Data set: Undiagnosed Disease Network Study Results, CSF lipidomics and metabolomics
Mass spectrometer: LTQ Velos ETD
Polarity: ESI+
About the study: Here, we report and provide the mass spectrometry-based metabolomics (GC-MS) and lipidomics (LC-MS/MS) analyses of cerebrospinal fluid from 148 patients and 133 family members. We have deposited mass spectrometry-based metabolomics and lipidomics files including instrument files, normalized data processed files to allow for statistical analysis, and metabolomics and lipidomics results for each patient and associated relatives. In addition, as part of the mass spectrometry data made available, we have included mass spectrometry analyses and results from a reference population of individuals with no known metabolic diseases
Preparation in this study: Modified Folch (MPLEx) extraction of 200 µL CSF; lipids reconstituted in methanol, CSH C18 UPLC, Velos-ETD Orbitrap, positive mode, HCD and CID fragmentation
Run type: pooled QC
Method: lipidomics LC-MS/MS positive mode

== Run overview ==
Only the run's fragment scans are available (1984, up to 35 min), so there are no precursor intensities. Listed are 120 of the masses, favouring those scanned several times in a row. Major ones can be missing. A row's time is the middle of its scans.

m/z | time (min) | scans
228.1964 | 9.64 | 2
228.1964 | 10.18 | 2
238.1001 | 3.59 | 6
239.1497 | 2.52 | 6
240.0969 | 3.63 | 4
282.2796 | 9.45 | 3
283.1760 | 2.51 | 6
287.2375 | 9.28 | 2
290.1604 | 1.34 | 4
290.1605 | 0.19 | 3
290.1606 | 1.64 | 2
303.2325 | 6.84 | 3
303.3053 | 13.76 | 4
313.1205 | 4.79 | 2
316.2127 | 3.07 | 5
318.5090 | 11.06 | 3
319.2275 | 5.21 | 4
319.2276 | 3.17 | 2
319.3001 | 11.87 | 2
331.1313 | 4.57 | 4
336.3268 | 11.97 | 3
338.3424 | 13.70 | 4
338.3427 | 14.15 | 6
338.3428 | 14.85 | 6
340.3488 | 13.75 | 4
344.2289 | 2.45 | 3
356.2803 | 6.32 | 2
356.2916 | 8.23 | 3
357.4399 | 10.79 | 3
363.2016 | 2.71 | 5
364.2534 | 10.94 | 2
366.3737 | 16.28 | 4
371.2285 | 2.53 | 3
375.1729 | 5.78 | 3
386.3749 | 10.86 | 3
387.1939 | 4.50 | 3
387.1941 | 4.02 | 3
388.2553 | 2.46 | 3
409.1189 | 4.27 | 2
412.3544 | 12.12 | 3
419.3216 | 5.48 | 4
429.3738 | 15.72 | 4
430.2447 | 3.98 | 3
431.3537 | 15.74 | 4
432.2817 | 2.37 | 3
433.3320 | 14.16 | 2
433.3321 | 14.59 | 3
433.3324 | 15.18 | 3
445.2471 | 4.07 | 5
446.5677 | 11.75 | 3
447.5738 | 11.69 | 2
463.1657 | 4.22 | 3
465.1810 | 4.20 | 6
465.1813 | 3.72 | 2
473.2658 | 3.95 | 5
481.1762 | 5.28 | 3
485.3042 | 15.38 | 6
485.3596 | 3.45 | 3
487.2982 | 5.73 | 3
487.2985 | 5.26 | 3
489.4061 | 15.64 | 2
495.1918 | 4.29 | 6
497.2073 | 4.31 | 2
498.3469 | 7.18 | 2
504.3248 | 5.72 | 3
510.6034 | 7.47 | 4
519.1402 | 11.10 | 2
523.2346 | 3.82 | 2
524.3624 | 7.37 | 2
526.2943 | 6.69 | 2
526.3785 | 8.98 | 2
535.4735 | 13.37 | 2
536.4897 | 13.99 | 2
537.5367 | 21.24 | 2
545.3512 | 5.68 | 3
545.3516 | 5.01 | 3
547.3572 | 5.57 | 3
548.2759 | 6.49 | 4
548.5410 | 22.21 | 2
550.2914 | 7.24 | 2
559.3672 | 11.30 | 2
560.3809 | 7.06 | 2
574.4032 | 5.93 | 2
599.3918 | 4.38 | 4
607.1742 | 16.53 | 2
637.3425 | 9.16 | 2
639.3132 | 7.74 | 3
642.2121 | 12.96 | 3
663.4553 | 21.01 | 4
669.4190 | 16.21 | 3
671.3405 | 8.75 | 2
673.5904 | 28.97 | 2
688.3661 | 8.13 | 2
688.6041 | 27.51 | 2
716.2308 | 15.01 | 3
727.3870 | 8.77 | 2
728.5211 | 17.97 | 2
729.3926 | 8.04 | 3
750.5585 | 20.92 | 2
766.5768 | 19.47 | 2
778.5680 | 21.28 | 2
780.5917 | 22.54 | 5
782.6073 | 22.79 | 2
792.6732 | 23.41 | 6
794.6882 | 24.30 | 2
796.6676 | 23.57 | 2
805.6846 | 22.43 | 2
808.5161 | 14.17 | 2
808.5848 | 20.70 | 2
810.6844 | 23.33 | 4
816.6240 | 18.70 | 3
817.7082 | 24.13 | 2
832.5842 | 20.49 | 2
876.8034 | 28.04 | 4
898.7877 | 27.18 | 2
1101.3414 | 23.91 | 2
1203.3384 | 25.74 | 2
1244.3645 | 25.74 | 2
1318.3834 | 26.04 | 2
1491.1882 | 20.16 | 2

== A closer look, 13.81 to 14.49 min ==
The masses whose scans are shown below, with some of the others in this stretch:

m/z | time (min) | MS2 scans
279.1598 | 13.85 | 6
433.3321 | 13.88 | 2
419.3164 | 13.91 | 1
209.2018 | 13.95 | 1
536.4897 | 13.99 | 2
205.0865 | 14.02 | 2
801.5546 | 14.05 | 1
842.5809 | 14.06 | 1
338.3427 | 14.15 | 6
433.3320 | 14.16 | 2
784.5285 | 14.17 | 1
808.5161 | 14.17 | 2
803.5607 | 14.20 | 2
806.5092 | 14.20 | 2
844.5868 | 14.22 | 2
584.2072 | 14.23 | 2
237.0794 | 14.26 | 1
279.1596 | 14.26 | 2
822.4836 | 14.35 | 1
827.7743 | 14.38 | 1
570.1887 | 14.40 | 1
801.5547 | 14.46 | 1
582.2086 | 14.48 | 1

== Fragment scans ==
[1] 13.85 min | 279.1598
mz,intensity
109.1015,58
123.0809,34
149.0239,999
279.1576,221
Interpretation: [M+H]+ of C16H22O4; a weak lead is Dibutyl phthalate, CCCCOC(=O)c1ccccc1C(=O)OCCCC or something close to it. Class: Benzene and substituted derivatives.
Fragment ions: 109.1015 C8H13+ (loss of C8H10O4); 149.0239 C8H5O3+ (loss of C8H18O); 279.1576 C16H23O4+ precursor

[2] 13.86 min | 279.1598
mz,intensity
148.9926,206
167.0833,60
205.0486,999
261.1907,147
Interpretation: Composition C16H23O4+; not identified further. A better scan would help confirm this. Some main peaks are unassigned, so the spectrum may be mixed.

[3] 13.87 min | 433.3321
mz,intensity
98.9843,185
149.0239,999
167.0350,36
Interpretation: C27H45O4+; most likely C27H44O4 as [M+H]+. No structure assigned.
Fragment ions: 149.0239 C8H5O3+
Chance of each structure for C27H44O4 [M+H]+: 2-O-decyl 1-O-nonyl benzene-1,2-dicarboxylate, CCCCCCCCCCOC(=O)c1ccccc1C(=O)OCCCCCCCCC (10%); something else (90%)

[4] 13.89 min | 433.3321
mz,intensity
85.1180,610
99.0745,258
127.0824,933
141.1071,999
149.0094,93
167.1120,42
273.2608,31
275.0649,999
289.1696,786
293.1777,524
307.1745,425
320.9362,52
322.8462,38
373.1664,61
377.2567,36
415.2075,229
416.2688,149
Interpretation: Tentative composition C27H45O4+. A better scan would help confirm this. Some main peaks are unassigned, so the spectrum may be mixed.

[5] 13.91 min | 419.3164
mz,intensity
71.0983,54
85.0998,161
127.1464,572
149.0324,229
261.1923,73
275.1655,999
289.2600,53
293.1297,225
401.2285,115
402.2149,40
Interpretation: C26H43O4+; most likely C26H42O4 as [M+H]+. No structure assigned.

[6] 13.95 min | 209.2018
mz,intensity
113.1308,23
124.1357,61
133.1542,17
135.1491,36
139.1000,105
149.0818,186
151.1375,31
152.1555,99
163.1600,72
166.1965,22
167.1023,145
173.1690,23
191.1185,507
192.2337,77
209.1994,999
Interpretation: Precursor loses C2H6O to 163.1600.

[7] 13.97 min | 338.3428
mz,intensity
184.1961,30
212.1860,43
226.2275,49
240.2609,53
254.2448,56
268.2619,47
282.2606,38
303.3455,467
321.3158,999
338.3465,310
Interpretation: Tentative composition C22H44NO+.
Fragment ions: 321.3158 C22H41O+ (loss of NH3); 338.3465 C22H44NO+ precursor

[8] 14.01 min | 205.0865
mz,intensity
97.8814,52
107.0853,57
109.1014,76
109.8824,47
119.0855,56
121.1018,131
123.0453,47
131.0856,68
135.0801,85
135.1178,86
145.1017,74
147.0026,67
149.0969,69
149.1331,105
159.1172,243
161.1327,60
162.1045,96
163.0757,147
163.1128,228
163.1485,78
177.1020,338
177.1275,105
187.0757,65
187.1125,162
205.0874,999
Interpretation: Composition C12H13O3+; not identified further. A better scan would help confirm this.

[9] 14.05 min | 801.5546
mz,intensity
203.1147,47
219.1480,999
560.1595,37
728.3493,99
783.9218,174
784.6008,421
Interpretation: [M+NH4]+ of C48H69N3O6; best candidate, uncertain: Irganox 3114, CC(C)(C)c1cc(Cn2c(=O)n(Cc3cc(C(C)(C)C)c(O)c(C(C)(C)C)c3)c(=O)n(Cc3cc(C(C)(C)C)c(O)c(C(C)(C)C)c3)c2=O)cc(C(C)(C)C)c1O. A better scan would help confirm this.
Fragment ions: 203.1147 C7H15N4O3+
Chance of each structure for C48H69N3O6 [M+NH4]+: Irganox 3114, CC(C)(C)c1cc(Cn2c(=O)n(Cc3cc(C(C)(C)C)c(O)c(C(C)(C)C)c3)c(=O)n(Cc3cc(C(C)(C)C)c(O)c(C(C)(C)C)c3)c2=O)cc(C(C)(C)C)c1O (53%); something else (47%)

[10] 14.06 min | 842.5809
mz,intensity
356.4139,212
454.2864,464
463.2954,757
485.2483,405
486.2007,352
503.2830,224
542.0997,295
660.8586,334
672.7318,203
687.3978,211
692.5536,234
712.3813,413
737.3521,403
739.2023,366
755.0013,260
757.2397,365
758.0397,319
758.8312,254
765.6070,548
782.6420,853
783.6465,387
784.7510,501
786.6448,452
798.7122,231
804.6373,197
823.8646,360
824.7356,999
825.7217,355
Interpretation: Tentative composition C50H76N5O6+. Another ion of the same compound would help confirm this.

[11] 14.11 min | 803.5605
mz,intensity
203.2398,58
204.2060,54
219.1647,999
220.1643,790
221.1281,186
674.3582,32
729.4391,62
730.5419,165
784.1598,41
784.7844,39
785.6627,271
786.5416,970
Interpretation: Tentative composition C48H73N4O6+. What was isolated is the M+2 isotope of that ion.

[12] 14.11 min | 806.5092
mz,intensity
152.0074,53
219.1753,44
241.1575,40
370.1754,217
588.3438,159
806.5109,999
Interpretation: [M+Na]+ of C48H69N3O6; a weak lead is CC(C)Cc1cc(Cn2c(=O)n(Cc3cc(CC(C)C)c(O)c(C(C)(C)C)c3)c(=O)n(Cc3cc(CC(C)C)c(O)c(C(C)(C)C)c3)c2=O)cc(C(C)(C)C)c1O or something close to it. Class: Benzene and substituted derivatives.
Fragment ions: 152.0074 C3H3N3NaO3+; 219.1753 C15H23O+; 241.1575 C15H22NaO+; 370.1754 C18H25N3NaO4+; 806.5109 C48H69N3NaO6+ precursor

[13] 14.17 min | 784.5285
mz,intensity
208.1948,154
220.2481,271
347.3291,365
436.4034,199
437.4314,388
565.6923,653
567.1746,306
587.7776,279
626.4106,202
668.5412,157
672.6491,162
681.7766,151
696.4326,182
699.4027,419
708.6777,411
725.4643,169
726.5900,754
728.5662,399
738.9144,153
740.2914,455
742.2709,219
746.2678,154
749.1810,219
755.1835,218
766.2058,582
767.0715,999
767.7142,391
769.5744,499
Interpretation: Appears at about the same time as scan 12, and the two masses fit one molecule, C48H69N3O6, as [M+Na]+ there and [M+H]+ here. The ion is then C48H70N3O6+.

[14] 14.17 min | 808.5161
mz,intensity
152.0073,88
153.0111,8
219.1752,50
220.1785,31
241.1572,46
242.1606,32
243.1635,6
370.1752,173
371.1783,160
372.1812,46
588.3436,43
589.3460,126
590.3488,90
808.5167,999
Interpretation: Tentative composition C48H69N3NaO6+. What was isolated is the M+2 isotope of that ion.

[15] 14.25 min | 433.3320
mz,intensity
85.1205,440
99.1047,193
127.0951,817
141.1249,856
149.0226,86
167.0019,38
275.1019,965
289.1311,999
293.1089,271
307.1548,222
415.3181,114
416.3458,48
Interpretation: Tentative composition C27H45O4+. A better scan would help confirm this. Some main peaks are unassigned, so the spectrum may be mixed.

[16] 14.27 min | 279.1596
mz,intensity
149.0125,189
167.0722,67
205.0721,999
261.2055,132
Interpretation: Composition C16H23O4+; not identified further. A better scan would help confirm this. Some main peaks are unassigned, so the spectrum may be mixed.

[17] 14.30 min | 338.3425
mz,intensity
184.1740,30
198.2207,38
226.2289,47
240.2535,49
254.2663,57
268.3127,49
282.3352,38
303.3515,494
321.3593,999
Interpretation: Composition C22H44NO+; not identified further. A better scan would help confirm this. Some main peaks are unassigned, so the spectrum may be mixed.

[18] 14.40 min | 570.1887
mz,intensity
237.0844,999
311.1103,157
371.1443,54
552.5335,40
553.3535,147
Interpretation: Ranked ion formulas (unconfirmed): C26H33N3NaO8S+ 0.16.

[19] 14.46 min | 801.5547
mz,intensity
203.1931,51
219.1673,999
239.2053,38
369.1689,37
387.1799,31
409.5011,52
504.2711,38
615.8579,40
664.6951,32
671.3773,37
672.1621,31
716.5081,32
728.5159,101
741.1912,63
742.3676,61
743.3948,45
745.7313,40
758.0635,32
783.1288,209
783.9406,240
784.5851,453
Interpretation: Tentative composition C48H73N4O6+. Another ion of the same compound would help confirm this. Some main peaks are unassigned, so the spectrum may be mixed.

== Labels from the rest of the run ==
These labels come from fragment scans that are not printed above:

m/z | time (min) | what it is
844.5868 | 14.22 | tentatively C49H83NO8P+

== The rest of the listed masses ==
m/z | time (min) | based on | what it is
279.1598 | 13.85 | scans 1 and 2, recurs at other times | tentatively Dibutyl phthalate or an isomer, C16H22O4 [M+H]+, usually a lab contaminant (perhaps background, or a peak's tail)
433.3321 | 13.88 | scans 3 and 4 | probably C27H44O4 [M+H]+
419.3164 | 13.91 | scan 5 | probably C26H42O4 [M+H]+
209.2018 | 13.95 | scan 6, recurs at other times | unknown (perhaps background, or a peak's tail)
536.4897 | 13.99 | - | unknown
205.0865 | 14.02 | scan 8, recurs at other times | probably C12H13O3+ (perhaps background, or a peak's tail)
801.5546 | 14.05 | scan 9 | tentatively Irganox 3114, C48H69N3O6 [M+NH4]+, usually a lab contaminant
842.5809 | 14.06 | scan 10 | tentatively C50H76N5O6+
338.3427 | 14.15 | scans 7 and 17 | tentatively C22H44NO+
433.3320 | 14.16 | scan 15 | tentatively C27H45O4+ (the spectrum may be mixed)
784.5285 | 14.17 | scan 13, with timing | probably [M+H]+ of the molecule that gives 806.5092 (C48H69N3O6), usually a lab contaminant
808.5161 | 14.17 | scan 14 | perhaps an isotope peak of C48H69N3NaO6+
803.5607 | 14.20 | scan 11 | perhaps an isotope peak of C48H73N4O6+
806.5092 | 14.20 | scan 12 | tentatively CC(C)Cc1cc(Cn2c(=O)n(Cc3cc(CC(C)C)c(O)c(C(C)(C)C)c3)c(=O)n(Cc3cc(CC(C)C)c(O)c(C(C)(C)C)c3)c2=O)cc(C(C)(C)C)c1O or an isomer, C48H69N3O6 [M+Na]+, usually a lab contaminant
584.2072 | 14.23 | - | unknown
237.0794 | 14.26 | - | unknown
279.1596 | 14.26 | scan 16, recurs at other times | probably C16H23O4+ (the spectrum may be mixed) (perhaps background, or a peak's tail)
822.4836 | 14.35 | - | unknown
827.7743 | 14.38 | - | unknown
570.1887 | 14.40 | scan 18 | unknown
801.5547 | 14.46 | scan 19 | tentatively C48H73N4O6+ (the spectrum may be mixed)
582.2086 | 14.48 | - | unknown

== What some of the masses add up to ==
- At 14.20 min, 2 masses probably come from one molecule, tentatively CC(C)Cc1cc(Cn2c(=O)n(Cc3cc(CC(C)C)c(O)c(C(C)(C)C)c3)c(=O)n(Cc3cc(CC(C)C)c(O)c(C(C)(C)C)c3)c2=O)cc(C(C)(C)C)c1O or an isomer (C48H69N3O6), usually a lab contaminant: 806.5092 [M+Na]+ and 784.5285 [M+H]+.